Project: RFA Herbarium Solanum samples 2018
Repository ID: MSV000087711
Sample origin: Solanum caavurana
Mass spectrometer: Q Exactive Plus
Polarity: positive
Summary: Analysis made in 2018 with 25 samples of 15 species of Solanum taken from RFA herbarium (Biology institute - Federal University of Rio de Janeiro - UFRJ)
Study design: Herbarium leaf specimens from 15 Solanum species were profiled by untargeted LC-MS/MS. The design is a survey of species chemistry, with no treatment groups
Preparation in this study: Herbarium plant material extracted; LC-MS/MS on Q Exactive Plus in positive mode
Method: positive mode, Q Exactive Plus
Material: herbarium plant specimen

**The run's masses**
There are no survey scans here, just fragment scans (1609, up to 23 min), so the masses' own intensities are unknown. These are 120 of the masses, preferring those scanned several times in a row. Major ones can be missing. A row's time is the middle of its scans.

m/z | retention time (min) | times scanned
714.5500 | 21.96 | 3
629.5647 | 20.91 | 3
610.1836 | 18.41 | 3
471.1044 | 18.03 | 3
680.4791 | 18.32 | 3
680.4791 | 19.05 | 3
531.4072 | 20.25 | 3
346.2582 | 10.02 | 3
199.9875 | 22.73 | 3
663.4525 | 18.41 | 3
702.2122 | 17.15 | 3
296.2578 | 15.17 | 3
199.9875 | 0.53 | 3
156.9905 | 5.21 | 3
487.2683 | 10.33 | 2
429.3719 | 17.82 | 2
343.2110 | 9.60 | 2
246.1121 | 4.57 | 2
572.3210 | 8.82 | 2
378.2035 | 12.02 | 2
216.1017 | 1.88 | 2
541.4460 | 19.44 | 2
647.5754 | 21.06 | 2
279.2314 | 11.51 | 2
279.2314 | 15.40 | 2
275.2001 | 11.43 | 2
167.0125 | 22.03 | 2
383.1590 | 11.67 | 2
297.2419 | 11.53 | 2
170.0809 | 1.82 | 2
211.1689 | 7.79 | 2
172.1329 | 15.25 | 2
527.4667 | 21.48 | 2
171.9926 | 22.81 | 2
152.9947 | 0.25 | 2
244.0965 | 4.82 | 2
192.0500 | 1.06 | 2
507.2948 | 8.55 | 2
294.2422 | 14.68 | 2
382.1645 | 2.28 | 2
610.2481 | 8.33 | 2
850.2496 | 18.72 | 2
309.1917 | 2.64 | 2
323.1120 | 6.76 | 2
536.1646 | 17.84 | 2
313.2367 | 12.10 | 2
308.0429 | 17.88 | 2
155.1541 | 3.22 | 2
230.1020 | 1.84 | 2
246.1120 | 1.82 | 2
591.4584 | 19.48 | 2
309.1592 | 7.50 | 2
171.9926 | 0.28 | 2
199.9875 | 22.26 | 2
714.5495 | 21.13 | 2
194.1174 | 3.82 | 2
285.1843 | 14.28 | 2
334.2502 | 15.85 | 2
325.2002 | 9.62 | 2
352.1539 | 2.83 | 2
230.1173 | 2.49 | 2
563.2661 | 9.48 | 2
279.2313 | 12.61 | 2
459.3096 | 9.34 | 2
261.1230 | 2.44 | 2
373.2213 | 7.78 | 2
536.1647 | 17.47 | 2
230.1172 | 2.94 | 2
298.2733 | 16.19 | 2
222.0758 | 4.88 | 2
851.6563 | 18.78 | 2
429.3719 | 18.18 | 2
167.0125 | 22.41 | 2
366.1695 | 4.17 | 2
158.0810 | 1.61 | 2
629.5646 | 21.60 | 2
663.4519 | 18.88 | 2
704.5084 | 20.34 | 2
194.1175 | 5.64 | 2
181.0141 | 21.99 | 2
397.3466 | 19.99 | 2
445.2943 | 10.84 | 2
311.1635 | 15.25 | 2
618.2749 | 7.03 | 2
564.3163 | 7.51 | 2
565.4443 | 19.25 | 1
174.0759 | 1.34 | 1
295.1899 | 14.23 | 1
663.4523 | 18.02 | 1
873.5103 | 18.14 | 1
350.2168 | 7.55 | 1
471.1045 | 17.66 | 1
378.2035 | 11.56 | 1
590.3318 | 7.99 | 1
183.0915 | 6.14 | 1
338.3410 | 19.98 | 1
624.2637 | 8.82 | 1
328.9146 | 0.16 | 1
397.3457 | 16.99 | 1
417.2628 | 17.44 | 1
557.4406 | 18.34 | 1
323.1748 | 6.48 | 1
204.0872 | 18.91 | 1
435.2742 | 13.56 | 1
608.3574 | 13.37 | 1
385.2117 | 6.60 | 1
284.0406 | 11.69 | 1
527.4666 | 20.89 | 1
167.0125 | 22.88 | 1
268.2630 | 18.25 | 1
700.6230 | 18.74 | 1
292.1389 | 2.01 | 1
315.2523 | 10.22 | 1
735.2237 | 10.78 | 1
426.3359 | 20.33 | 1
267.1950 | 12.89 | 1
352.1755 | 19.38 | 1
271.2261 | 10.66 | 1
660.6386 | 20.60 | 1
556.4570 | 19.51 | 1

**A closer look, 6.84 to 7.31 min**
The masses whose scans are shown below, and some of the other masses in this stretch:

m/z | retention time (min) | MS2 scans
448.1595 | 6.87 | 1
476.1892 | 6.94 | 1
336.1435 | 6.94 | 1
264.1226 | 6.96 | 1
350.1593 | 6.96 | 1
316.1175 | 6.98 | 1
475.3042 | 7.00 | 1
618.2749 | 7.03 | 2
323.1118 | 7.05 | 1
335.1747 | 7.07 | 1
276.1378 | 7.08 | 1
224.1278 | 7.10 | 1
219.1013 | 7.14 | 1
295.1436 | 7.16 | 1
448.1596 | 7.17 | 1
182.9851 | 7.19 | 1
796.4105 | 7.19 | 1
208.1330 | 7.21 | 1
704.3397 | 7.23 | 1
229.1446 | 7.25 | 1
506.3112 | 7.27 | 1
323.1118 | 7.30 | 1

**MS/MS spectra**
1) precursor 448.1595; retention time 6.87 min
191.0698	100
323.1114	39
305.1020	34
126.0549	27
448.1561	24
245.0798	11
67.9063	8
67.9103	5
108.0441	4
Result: The ion is best explained as C22H26NO9+.
Peaks:
- 448.1561 C22H26NO9+ (precursor)
- 323.1114 C16H19O7+
- 305.1020 C16H17O6+
- 245.0798 C14H13O4+
- 191.0698 C11H11O3+
- 126.0549 C6H8NO2+
- 108.0441 C6H6NO+

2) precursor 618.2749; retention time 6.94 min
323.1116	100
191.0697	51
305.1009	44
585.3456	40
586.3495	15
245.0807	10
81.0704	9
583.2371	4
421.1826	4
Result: C28H44NO14+; most likely C28H40O14 as [M+NH4]+. No structure assigned. Confidence 0.97.
Peaks:
- 583.2371 C28H39O13+ (loss of H2O + NH3)
- 323.1116 C16H19O7+
- 305.1009 C16H17O6+
- 245.0807 C14H13O4+
- 191.0697 C11H11O3+
- 81.0704 C6H9+

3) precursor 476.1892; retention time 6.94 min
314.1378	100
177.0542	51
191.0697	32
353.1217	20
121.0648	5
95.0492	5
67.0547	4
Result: C24H30NO9+; most likely C24H29NO9 as [M+H]+. No structure assigned. Confidence 0.94. Class: Organooxygen compounds.
Peaks:
- 353.1217 C17H21O8+
- 314.1378 C18H20NO4+
- 191.0697 C11H11O3+
- 177.0542 C10H9O3+
- 121.0648 C8H9O+
- 95.0492 C6H7O+
- 67.0547 C5H7+
Chance of each structure for C24H29NO9 [M+H]+:
- COc1cc(C=CC(=O)NCCc2ccc(O)cc2)ccc1OC1OC(CO)C(O)C(O)C1O (0.47)
- N-feruloyl tyramine-4-O-glucoside, COc1cc(C=CC(=O)NCCc2ccc(OC3OC(CO)C(O)C(O)C3O)cc2)ccc1O (0.30)
- something else (0.23)

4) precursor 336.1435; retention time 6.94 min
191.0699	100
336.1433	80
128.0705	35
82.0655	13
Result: C17H22NO6+; most likely C17H21NO6 as [M+H]+. No structure assigned. Confidence 0.80.
Peaks:
- 336.1433 C17H22NO6+ (precursor)
- 191.0699 C11H11O3+
- 128.0705 C6H10NO2+
- 82.0655 C5H8N+

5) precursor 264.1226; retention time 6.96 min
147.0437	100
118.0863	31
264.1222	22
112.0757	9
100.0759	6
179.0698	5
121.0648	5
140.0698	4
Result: C14H18NO4+; most likely C14H17NO4 as [M+H]+. No structure assigned. Confidence 0.72.
Peaks:
- 264.1222 C14H18NO4+ (precursor)
- 179.0698 C10H11O3+ (loss of C4H7NO)
- 147.0437 C9H7O2+
- 140.0698 C7H10NO2+
- 121.0648 C8H9O+
- 118.0863 C5H12NO2+
- 112.0757 C6H10NO+
- 100.0759 C5H10NO+
Chance of each structure for C14H17NO4 [M+H]+:
- CN(CCCC(=O)O)C(=O)C=Cc1ccc(O)cc1 (0.24)
- something else (0.76)

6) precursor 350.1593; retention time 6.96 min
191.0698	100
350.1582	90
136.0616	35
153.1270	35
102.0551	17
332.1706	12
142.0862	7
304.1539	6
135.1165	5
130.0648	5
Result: By mass alone: 153.1270 C10H17O+, 142.0862 C7H12NO2+, 136.0616 C5H6N5+, 135.1165 C10H15+, 102.0551 C4H8NO2+. Often a marker: 136.0616 (protonated adenine); isomers are possible.

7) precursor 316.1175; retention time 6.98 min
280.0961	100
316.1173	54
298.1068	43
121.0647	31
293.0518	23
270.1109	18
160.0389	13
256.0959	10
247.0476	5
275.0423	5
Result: C17H18NO5+; most likely C17H17NO5 as [M+H]+. No structure assigned. Confidence 0.77.
Peaks:
- 316.1173 C17H18NO5+ (precursor)
- 298.1068 C17H16NO4+ (loss of H2O)
- 280.0961 C17H14NO3+ (loss of 2 H2O)
- 256.0959 C15H14NO3+ (loss of C2H4O2)
- 160.0389 C9H6NO2+
- 121.0647 C8H9O+
Chance of each structure for C17H17NO5 [M+H]+:
- O=C(O)C1C2C=CC3(CN(CCc4ccc(O)cc4)C(=O)C13)O2 (0.13)
- something else (0.87)

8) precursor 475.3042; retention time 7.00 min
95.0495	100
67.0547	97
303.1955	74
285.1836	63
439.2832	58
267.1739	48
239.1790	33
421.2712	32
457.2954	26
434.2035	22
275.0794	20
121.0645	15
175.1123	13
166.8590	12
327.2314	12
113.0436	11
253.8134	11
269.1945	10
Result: The ion is C28H43O6+. Confidence 0.96. Class: Steroids and steroid derivatives.
Peaks:
- 457.2954 C28H41O5+ (loss of H2O)
- 439.2832 C28H39O4+ (loss of 2 H2O)
- 327.2314 C22H31O2+
- 303.1955 C19H27O3+
- 285.1836 C19H25O2+
- 267.1739 C19H23O+
- 239.1790 C18H23+
- 175.1123 C12H15O+
- 121.0645 C8H9O+
- 95.0495 C6H7O+
- 67.0547 C5H7+

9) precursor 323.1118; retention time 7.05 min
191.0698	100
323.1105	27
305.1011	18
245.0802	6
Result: The ion is C16H19O7+. Confidence 0.96.
Peaks:
- 323.1105 C16H19O7+ (precursor)
- 305.1011 C16H17O6+ (loss of H2O)
- 245.0802 C14H13O4+ (loss of C2H6O3)
- 191.0698 C11H11O3+

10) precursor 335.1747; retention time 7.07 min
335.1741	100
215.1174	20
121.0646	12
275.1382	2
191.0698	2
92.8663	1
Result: Likely CC(C)(C1=NC(c2ccccc2)CO1)C1=NC(c2ccccc2)CO1 (C21H22N2O2, [M+H]+). Confidence 0.78.
Peaks:
- 335.1741 C21H23N2O2+ (precursor)
- 215.1174 C13H15N2O+
- 121.0646 C8H9O+
Chance of each structure for C21H22N2O2 [M+H]+:
- CC(C)(C1=NC(c2ccccc2)CO1)C1=NC(c2ccccc2)CO1 (0.78)
- something else (0.22)

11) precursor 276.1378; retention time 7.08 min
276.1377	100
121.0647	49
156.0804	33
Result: C19H18NO+; most likely C19H17NO as [M+H]+. No structure assigned. Confidence 0.86.
Peaks:
- 276.1377 C19H18NO+ (precursor)
- 156.0804 C11H10N+
- 121.0647 C8H9O+

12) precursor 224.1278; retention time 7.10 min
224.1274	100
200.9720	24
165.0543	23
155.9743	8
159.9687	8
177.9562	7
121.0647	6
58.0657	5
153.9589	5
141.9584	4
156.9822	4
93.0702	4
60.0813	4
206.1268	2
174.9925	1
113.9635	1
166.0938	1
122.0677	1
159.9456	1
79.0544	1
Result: Best ion formula, uncertain: C12H18NO3+.

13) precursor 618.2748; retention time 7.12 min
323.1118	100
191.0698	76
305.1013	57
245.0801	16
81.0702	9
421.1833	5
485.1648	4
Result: C28H44NO14+; most likely C28H40O14 as [M+NH4]+. No structure assigned. Confidence 0.97.
Peaks:
- 485.1648 C22H29O12+
- 323.1118 C16H19O7+
- 305.1013 C16H17O6+
- 245.0801 C14H13O4+
- 191.0698 C11H11O3+
- 81.0702 C6H9+

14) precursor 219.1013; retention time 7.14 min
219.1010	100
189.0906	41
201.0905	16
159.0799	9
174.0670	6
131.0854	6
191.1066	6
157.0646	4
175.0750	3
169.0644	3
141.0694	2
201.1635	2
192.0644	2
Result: The ion is C13H15O3+. Confidence 1.00.
Peaks:
- 219.1010 C13H15O3+ (precursor)
- 201.0905 C13H13O2+ (loss of H2O)
- 191.1066 C12H15O2+ (loss of CO)
- 189.0906 C12H13O2+ (loss of CH2O)
- 175.0750 C11H11O2+ (loss of C2H4O)
- 174.0670 C11H10O2+•
- 169.0644 C12H9O+
- 159.0799 C11H11O+ (loss of C2H4O2)
- 157.0646 C11H9O+ (loss of C2H6O2)
- 141.0694 C11H9+ (loss of C2H6O3)
- 131.0854 C10H11+ (loss of C3H4O3)

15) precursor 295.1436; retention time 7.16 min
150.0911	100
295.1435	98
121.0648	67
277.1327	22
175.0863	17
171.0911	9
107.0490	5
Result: C18H19N2O2+; most likely C18H18N2O2 as [M+H]+. No structure assigned. Confidence 0.91.
Peaks:
- 295.1435 C18H19N2O2+ (precursor)
- 277.1327 C18H17N2O+ (loss of H2O)
- 175.0863 C10H11N2O+
- 171.0911 C11H11N2+
- 150.0911 C9H12NO+
- 121.0648 C8H9O+
- 107.0490 C7H7O+
Chance of each structure for C18H18N2O2 [M+H]+:
- O=C(CNCCc1ccc(O)cc1)c1c[nH]c2ccccc12 (in silico) (0.22)
- something else (0.78)

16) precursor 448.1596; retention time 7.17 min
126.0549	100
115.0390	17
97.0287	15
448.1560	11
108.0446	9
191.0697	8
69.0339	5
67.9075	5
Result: Ranked ion formulas (unconfirmed): C22H26NO9+ 0.90. Assuming C22H26NO9+: peaks explained: 191.0697 C11H11O3+, 126.0549 C6H8NO2+, 115.0390 C5H7O3+, 108.0446 C6H6NO+, 97.0287 C5H5O2+, 69.0339 C4H5O+.

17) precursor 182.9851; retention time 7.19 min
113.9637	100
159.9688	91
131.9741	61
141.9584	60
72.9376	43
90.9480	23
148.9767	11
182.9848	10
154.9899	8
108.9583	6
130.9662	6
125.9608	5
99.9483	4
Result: Likely inorganic or metal-containing ion. Confidence 0.80.

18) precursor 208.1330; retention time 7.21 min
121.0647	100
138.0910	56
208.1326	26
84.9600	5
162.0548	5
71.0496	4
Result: The ion is C12H18NO2+. Confidence 1.00. Class: Phenols.
Peaks:
- 208.1326 C12H18NO2+ (precursor)
- 138.0910 C8H12NO+ (loss of C4H6O)
- 121.0647 C8H9O+ (loss of C4H9NO)
- 71.0496 C4H7O+

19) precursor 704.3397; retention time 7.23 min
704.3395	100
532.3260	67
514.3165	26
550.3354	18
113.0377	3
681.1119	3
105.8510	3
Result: Ranked ion formulas (unconfirmed): C33H55NO13P+ 0.18.

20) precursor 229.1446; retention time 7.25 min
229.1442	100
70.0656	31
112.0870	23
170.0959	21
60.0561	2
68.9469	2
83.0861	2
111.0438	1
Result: C13H17N4+; most likely C13H16N4 as [M+H]+. No structure assigned. Confidence 0.77.
Peaks:
- 229.1442 C13H17N4+ (precursor)
- 170.0959 C12H12N+ (loss of CH5N3)
- 112.0870 C5H10N3+
- 83.0861 C6H11+
- 70.0656 C4H8N+

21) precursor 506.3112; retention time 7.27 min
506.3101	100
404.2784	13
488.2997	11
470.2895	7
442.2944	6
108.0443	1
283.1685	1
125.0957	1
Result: Formula only (level 4): C28H43NO7, [M+H]+.
Peaks:
- 506.3101 C28H44NO7+ (precursor)
- 488.2997 C28H42NO6+ (loss of H2O)
- 470.2895 C28H40NO5+ (loss of 2 H2O)
- 442.2944 C27H40NO4+ (loss of CH2O2 + H2O)
- 404.2784 C24H38NO4+
- 283.1685 C19H23O2+
- 125.0957 C8H13O+
- 108.0443 C6H6NO+

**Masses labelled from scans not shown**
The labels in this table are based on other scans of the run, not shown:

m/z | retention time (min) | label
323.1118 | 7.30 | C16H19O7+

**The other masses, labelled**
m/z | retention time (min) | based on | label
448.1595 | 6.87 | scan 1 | C22H26NO9+
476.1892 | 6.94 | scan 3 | probably C24H29NO9 [M+H]+
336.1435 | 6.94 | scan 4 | probably C17H21NO6 [M+H]+
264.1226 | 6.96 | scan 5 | probably C14H17NO4 [M+H]+
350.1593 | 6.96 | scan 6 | unassigned
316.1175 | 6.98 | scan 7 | probably C17H17NO5 [M+H]+
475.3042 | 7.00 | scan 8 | C28H43O6+
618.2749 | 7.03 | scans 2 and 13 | probably C28H40O14 [M+NH4]+
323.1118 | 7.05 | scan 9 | C16H19O7+
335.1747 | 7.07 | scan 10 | likely CC(C)(C1=NC(c2ccccc2)CO1)C1=NC(c2ccccc2)CO1, C21H22N2O2 [M+H]+
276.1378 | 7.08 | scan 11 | probably C19H17NO [M+H]+
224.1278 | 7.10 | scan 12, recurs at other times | tentatively C12H18NO3+ (perhaps background, or a peak's tail)
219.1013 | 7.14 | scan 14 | C13H15O3+
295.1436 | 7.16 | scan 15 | probably C18H18N2O2 [M+H]+
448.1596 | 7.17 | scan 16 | unassigned
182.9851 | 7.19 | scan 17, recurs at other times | probably an inorganic or metal-containing ion (perhaps background, or a peak's tail)
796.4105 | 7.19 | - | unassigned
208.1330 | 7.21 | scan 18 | C12H18NO2+
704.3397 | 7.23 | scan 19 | unassigned
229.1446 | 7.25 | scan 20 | probably C13H16N4 [M+H]+
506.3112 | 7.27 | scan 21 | probably C28H43NO7 [M+H]+